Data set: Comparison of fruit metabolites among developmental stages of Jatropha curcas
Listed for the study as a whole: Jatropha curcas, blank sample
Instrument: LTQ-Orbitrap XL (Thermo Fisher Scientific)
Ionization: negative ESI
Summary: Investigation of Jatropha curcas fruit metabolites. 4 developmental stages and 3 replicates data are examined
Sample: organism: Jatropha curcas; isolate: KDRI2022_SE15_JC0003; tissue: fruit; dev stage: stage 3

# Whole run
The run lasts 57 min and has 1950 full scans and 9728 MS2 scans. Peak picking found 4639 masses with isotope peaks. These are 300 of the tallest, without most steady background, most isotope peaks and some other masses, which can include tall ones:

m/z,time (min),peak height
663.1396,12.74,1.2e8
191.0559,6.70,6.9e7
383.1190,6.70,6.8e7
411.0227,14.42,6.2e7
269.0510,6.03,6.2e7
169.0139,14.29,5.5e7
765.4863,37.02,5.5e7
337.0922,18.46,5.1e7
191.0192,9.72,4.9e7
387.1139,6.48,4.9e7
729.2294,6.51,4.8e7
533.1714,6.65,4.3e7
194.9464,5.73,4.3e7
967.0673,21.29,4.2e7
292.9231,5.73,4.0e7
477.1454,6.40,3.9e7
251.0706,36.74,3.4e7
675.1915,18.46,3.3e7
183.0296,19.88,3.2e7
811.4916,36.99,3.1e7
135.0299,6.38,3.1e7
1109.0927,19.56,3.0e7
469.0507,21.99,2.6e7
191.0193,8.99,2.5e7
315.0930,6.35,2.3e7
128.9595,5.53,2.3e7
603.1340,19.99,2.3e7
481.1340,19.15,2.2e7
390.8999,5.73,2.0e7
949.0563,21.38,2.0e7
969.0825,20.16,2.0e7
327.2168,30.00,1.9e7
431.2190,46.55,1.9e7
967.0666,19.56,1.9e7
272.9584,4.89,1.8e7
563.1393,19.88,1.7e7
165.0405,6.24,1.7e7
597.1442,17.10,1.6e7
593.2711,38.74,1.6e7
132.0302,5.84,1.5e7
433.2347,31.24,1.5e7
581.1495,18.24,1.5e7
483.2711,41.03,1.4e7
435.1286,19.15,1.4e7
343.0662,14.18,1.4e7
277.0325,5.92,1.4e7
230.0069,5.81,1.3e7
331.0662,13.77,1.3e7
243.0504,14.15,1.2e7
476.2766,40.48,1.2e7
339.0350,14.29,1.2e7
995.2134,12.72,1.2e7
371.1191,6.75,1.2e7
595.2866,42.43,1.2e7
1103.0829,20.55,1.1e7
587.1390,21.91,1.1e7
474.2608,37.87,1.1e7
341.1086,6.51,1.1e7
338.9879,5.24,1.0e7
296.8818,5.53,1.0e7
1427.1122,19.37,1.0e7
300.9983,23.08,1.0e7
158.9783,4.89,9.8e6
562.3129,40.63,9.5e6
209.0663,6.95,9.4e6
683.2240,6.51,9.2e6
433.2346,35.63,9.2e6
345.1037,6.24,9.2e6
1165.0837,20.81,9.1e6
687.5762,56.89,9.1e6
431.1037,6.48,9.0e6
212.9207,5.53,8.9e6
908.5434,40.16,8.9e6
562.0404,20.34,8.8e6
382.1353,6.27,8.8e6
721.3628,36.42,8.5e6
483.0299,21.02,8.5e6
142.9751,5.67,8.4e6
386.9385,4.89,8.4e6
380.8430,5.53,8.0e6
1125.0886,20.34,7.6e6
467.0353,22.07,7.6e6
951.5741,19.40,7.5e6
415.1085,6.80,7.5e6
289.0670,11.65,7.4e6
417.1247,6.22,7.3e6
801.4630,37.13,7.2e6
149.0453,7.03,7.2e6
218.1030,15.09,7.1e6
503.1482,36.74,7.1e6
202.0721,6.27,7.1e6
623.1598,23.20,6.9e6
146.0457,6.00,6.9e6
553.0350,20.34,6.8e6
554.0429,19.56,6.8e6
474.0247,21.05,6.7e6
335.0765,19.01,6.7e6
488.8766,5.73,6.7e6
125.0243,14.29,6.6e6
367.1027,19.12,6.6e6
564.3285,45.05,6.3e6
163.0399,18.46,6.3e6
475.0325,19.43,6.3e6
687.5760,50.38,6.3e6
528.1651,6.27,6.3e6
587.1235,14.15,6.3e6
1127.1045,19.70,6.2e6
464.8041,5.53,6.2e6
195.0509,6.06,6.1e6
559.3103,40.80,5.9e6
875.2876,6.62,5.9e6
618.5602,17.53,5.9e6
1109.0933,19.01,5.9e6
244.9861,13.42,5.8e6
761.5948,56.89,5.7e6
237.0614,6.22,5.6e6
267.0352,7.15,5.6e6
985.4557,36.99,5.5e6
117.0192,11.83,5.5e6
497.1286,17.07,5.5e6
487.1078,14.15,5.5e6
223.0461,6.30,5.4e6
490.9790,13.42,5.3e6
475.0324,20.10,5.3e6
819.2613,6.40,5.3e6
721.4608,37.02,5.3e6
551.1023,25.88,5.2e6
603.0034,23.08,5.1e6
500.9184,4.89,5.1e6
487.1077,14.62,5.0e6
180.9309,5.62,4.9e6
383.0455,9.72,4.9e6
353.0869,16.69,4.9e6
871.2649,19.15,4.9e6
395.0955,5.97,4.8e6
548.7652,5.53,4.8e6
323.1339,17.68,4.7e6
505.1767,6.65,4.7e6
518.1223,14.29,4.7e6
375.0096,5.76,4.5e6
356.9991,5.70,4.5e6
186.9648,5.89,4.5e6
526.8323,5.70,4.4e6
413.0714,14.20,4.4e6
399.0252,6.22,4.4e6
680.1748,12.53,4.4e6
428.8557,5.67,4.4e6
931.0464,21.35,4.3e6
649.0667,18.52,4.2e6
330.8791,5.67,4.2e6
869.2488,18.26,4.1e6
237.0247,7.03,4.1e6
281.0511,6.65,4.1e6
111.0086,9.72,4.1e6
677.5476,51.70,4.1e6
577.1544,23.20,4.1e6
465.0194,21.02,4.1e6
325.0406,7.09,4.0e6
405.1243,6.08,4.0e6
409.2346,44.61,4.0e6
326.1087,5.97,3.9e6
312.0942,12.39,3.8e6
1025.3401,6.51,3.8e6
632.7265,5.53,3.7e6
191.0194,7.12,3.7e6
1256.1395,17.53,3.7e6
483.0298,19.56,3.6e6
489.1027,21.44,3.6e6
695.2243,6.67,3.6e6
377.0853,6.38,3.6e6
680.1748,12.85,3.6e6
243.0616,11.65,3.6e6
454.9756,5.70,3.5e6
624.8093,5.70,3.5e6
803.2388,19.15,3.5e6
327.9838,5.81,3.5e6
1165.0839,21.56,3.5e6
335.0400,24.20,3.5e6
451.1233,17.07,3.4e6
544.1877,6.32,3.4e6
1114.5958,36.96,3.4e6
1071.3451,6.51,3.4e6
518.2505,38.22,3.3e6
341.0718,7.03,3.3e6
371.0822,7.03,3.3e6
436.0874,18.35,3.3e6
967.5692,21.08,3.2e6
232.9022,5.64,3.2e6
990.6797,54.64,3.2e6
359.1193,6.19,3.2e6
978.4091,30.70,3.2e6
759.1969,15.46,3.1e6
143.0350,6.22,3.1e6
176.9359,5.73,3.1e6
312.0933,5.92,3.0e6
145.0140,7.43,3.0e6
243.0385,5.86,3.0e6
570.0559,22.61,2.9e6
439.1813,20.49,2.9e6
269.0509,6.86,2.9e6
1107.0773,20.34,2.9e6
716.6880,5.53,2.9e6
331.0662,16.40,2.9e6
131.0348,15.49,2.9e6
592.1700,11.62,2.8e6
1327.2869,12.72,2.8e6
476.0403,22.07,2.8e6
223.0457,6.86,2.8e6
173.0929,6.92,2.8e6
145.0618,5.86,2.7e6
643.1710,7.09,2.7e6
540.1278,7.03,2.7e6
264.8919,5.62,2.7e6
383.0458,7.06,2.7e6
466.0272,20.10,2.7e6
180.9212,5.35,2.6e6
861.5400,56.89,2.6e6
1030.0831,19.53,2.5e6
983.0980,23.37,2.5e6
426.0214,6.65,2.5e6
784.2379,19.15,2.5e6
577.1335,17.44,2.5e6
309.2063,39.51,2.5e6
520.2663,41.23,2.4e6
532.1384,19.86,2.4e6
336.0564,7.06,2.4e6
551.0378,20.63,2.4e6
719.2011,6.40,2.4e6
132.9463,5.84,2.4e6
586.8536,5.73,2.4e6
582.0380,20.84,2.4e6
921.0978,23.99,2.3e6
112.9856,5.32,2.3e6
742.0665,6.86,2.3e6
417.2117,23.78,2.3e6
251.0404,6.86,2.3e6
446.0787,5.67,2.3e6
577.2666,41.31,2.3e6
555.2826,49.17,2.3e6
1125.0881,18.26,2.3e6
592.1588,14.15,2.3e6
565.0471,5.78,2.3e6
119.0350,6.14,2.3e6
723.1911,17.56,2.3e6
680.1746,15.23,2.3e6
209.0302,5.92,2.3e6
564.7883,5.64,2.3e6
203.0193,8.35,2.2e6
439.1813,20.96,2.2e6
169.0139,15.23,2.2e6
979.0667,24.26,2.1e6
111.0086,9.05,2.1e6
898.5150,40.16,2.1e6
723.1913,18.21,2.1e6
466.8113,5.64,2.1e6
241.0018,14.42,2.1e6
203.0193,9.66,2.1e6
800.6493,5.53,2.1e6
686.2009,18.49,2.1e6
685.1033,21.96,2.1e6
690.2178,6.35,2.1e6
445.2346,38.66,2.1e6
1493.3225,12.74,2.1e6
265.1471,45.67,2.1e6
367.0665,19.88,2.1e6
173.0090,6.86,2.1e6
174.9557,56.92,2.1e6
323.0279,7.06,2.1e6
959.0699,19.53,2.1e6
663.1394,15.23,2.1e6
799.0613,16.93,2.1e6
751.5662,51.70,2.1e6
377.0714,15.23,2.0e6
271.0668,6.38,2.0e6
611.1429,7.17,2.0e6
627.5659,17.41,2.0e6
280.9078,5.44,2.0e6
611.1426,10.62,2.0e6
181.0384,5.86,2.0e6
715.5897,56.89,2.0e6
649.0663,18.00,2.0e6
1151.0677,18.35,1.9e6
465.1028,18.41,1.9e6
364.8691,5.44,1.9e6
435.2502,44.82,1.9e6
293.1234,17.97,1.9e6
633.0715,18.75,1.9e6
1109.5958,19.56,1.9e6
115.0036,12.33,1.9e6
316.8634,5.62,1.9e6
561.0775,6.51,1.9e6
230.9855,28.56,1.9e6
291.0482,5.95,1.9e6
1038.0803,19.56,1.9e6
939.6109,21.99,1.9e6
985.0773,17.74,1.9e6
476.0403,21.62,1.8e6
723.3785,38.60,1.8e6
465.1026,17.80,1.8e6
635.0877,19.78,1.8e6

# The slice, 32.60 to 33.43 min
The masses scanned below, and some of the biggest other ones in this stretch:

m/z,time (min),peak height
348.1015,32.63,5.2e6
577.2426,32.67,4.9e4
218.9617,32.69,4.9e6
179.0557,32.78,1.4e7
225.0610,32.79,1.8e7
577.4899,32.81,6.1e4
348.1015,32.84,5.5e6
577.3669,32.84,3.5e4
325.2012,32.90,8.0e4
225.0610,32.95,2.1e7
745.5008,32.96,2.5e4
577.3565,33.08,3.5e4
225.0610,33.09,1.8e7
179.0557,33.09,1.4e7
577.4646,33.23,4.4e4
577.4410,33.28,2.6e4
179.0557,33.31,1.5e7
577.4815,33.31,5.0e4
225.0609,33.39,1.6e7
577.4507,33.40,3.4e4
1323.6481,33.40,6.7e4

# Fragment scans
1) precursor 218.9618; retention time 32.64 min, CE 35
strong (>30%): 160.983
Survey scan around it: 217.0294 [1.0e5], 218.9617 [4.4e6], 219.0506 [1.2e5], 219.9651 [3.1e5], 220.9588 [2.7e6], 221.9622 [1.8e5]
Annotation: Ion formula probably C8H5Cl2O3-. This scan alone may not settle the call. Much of the strong signal is not assigned to this ion.

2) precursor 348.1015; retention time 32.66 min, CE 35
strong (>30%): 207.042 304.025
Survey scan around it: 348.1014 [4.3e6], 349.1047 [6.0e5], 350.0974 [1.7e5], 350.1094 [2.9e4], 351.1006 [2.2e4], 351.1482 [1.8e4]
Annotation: Tentatively Ampicillin, CC1(C)SC2C(NC(=O)C(N)c3ccccc3)C(=O)N2C1C(=O)O or a related isomer (C16H19N3O4S, [M-H]-). This scan alone may not settle the call. Confidence 0.56.
Peak formulas, by exact mass: 207.042 = C9H7N2O4- loss of C7H11NS

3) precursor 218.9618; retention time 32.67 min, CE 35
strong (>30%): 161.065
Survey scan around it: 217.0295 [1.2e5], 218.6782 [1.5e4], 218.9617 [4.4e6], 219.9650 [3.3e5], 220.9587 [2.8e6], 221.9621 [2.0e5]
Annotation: Ion formula C8H5Cl2O3-; adduct and structure open. This scan alone may not settle the call. Much of the strong signal is not assigned to this ion.

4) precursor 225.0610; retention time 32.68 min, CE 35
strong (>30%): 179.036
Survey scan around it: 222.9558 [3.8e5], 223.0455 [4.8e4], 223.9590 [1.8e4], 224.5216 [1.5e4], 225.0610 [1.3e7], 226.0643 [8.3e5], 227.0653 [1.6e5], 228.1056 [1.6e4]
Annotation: Ion formula probably C7H13O8-. Much of the strong signal is not assigned to this ion.

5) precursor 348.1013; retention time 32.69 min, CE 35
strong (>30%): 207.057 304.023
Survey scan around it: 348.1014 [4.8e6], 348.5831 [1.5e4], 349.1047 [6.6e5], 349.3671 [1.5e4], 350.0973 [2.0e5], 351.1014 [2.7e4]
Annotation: Tentatively Ampicillin, CC1(C)SC2C(NC(=O)C(N)c3ccccc3)C(=O)N2C1C(=O)O or a related isomer (C16H19N3O4S, [M-H]-). This scan alone may not settle the call. Confidence 0.56.
Peak formulas, by exact mass: 207.057 = C13H7N2O-

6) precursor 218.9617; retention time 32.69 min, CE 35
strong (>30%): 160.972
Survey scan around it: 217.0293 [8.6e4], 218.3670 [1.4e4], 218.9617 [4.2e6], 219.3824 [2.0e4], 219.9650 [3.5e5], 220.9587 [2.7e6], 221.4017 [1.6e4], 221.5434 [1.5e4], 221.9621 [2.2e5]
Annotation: Ion formula C8H5Cl2O3-; adduct and structure open. This scan alone may not settle the call. Much of the strong signal is not assigned to this ion.

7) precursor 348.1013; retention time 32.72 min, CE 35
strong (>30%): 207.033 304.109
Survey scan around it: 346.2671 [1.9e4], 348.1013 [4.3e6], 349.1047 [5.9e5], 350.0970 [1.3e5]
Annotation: Tentatively Ampicillin, CC1(C)SC2C(NC(=O)C(N)c3ccccc3)C(=O)N2C1C(=O)O or a related isomer (C16H19N3O4S, [M-H]-). This scan alone may not settle the call. Confidence 0.56.

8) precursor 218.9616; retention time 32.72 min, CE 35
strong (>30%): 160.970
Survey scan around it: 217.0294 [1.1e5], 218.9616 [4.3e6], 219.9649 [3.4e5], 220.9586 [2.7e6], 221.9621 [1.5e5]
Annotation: Ion formula C8H5Cl2O3-; adduct and structure open. This scan alone may not settle the call. Much of the strong signal is not assigned to this ion.

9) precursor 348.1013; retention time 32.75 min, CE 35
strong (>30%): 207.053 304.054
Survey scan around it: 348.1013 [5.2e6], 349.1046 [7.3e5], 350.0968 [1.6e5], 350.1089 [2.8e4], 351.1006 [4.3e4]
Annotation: Tentatively Ampicillin, CC1(C)SC2C(NC(=O)C(N)c3ccccc3)C(=O)N2C1C(=O)O or a related isomer (C16H19N3O4S, [M-H]-). This scan alone may not settle the call. Confidence 0.56.

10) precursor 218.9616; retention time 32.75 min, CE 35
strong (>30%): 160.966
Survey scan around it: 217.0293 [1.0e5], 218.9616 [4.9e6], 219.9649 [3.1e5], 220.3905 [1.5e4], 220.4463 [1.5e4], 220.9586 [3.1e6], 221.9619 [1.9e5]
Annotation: Ion formula probably C8H5Cl2O3-. Much of the strong signal is not assigned to this ion.

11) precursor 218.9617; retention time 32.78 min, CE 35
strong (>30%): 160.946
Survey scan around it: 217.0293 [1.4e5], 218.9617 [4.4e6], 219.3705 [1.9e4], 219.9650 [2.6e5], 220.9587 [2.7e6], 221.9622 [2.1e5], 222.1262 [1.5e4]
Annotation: Ion formula probably C8H5Cl2O3-. Much of the strong signal is not assigned to this ion.

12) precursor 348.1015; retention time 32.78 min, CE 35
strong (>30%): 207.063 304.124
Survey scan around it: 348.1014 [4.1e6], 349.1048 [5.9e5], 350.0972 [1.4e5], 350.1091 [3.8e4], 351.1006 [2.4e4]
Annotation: Tentatively Ampicillin, CC1(C)SC2C(NC(=O)C(N)c3ccccc3)C(=O)N2C1C(=O)O or a related isomer (C16H19N3O4S, [M-H]-). Confidence 0.60.

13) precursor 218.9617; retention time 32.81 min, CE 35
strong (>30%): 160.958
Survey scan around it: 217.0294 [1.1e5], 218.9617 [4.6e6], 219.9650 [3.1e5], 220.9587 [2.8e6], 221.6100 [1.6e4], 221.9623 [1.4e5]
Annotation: Ion formula C8H5Cl2O3-; adduct and structure open. Much of the strong signal is not assigned to this ion.

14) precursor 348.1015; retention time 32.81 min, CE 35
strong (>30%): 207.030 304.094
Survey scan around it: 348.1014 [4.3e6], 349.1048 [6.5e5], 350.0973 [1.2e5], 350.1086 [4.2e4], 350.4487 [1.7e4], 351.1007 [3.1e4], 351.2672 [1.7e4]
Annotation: Tentatively Ampicillin, CC1(C)SC2C(NC(=O)C(N)c3ccccc3)C(=O)N2C1C(=O)O or a related isomer (C16H19N3O4S, [M-H]-). This scan alone may not settle the call. Confidence 0.56.

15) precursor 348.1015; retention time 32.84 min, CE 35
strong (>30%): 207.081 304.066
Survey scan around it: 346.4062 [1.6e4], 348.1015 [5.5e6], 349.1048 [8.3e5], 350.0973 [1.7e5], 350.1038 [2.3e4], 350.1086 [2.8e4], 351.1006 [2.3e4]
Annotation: Tentatively Ampicillin, CC1(C)SC2C(NC(=O)C(N)c3ccccc3)C(=O)N2C1C(=O)O or a related isomer (C16H19N3O4S, [M-H]-). This scan alone may not settle the call. Confidence 0.54.
Peak formulas, by exact mass: 304.066 = C15H14NO4S- loss of CH4N2

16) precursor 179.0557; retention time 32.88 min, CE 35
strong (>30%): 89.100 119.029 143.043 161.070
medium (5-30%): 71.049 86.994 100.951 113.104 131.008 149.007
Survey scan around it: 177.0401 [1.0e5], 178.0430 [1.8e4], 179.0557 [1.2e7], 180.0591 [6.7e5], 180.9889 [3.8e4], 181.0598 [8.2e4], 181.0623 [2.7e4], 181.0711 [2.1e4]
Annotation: Ion formula probably C6H11O6-. This ion alone may not settle the call. Much of the strong signal is not assigned to this ion.

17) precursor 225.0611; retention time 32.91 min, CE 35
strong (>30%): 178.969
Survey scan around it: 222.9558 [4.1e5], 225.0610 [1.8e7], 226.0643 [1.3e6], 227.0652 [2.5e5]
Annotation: Ion formula probably C7H13O8-. This scan alone may not settle the call. Much of the strong signal is not assigned to this ion.

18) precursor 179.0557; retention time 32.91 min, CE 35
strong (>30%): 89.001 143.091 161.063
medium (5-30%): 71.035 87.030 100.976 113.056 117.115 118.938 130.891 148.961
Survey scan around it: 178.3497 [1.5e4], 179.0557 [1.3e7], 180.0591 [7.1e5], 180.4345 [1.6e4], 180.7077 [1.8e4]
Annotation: Ion formula probably C6H11O6-. This ion alone may not settle the call. Much of the strong signal is not assigned to this ion.

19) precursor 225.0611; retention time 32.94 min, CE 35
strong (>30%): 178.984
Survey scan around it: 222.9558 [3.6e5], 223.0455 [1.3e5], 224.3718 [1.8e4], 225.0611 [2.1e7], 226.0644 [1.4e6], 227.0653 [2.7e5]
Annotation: Ion formula probably C7H13O8-. This scan alone may not settle the call. Much of the strong signal is not assigned to this ion.

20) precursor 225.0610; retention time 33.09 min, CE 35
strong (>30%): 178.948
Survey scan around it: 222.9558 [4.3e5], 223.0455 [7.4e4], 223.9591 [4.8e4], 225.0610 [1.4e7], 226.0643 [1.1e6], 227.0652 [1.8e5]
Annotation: Ion formula probably C7H13O8-. This scan alone may not settle the call. Much of the strong signal is not assigned to this ion.

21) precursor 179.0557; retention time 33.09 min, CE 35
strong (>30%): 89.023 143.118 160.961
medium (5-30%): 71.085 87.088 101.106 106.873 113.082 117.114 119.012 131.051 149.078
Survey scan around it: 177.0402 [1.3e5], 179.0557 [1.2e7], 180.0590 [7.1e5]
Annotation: Ion formula probably C6H11O6-. This scan alone may not settle the call. Much of the strong signal is not assigned to this ion.

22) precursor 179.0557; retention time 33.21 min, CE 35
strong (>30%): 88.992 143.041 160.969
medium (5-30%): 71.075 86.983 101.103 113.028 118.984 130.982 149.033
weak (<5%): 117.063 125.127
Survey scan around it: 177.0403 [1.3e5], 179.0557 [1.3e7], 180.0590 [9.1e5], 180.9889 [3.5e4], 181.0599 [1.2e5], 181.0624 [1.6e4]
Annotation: Ion formula probably C6H11O6-. This scan alone may not settle the call. Much of the strong signal is not assigned to this ion.

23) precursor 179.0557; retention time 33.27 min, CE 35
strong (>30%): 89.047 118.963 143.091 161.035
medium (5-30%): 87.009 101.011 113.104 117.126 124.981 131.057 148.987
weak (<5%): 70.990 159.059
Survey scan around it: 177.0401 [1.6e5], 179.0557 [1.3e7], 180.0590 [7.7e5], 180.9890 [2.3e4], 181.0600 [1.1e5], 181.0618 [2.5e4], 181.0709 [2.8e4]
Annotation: Ion formula probably C6H11O6-. This scan alone may not settle the call. Much of the strong signal is not assigned to this ion.

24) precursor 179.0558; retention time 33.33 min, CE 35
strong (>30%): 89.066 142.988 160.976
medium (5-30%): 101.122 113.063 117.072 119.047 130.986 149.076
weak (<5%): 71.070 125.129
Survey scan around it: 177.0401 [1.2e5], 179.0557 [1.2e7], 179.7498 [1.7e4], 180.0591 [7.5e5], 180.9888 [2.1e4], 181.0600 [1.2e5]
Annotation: Ion formula probably C6H11O6-. This scan alone may not settle the call. Much of the strong signal is not assigned to this ion.

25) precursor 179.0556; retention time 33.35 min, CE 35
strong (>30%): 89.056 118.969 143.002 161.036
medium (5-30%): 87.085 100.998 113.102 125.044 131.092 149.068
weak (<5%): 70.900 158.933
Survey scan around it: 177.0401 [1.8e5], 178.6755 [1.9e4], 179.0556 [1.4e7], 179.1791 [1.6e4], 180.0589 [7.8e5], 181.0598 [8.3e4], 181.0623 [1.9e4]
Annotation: Ion formula probably C6H11O6-. This scan alone may not settle the call. Much of the strong signal is not assigned to this ion.

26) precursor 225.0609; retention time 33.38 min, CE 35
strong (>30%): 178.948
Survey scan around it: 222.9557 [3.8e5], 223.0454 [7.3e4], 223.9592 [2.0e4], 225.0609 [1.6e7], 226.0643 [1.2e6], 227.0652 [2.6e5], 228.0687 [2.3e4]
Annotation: Ion formula probably C7H13O8-. This ion alone may not settle the call. Much of the strong signal is not assigned to this ion.

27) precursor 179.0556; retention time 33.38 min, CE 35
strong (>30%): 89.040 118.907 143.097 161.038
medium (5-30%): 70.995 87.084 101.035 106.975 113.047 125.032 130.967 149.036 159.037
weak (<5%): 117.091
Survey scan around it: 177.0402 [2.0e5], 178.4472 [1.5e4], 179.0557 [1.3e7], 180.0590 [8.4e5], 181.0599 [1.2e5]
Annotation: Ion formula probably C6H11O6-. This scan alone may not settle the call. Much of the strong signal is not assigned to this ion.

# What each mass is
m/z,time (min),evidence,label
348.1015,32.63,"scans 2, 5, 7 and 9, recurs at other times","tentatively Ampicillin or an isomer, C16H19N3O4S [M-H]- (perhaps background, or a peak's tail)"
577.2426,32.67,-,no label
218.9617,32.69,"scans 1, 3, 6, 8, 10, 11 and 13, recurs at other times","tentatively C8H5Cl2O3- (the spectrum may be mixed) (perhaps background, or a peak's tail)"
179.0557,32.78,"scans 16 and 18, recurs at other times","tentatively C6H11O6- (the spectrum may be mixed) (perhaps background, or a peak's tail)"
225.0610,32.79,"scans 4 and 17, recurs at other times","tentatively C7H13O8- (the spectrum may be mixed) (perhaps background, or a peak's tail)"
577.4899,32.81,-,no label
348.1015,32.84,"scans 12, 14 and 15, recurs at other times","tentatively Ampicillin or an isomer, C16H19N3O4S [M-H]- (perhaps background, or a peak's tail)"
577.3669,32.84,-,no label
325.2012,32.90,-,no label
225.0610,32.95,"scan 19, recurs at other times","tentatively C7H13O8- (the spectrum may be mixed) (perhaps background, or a peak's tail)"
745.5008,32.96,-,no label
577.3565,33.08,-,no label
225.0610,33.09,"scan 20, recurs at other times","tentatively C7H13O8- (the spectrum may be mixed) (perhaps background, or a peak's tail)"
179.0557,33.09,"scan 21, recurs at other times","tentatively C6H11O6- (the spectrum may be mixed) (perhaps background, or a peak's tail)"
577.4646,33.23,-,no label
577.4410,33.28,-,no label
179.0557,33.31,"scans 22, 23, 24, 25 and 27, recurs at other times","tentatively C6H11O6- (the spectrum may be mixed) (perhaps background, or a peak's tail)"
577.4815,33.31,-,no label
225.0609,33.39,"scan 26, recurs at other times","tentatively C7H13O8- (the spectrum may be mixed) (perhaps background, or a peak's tail)"
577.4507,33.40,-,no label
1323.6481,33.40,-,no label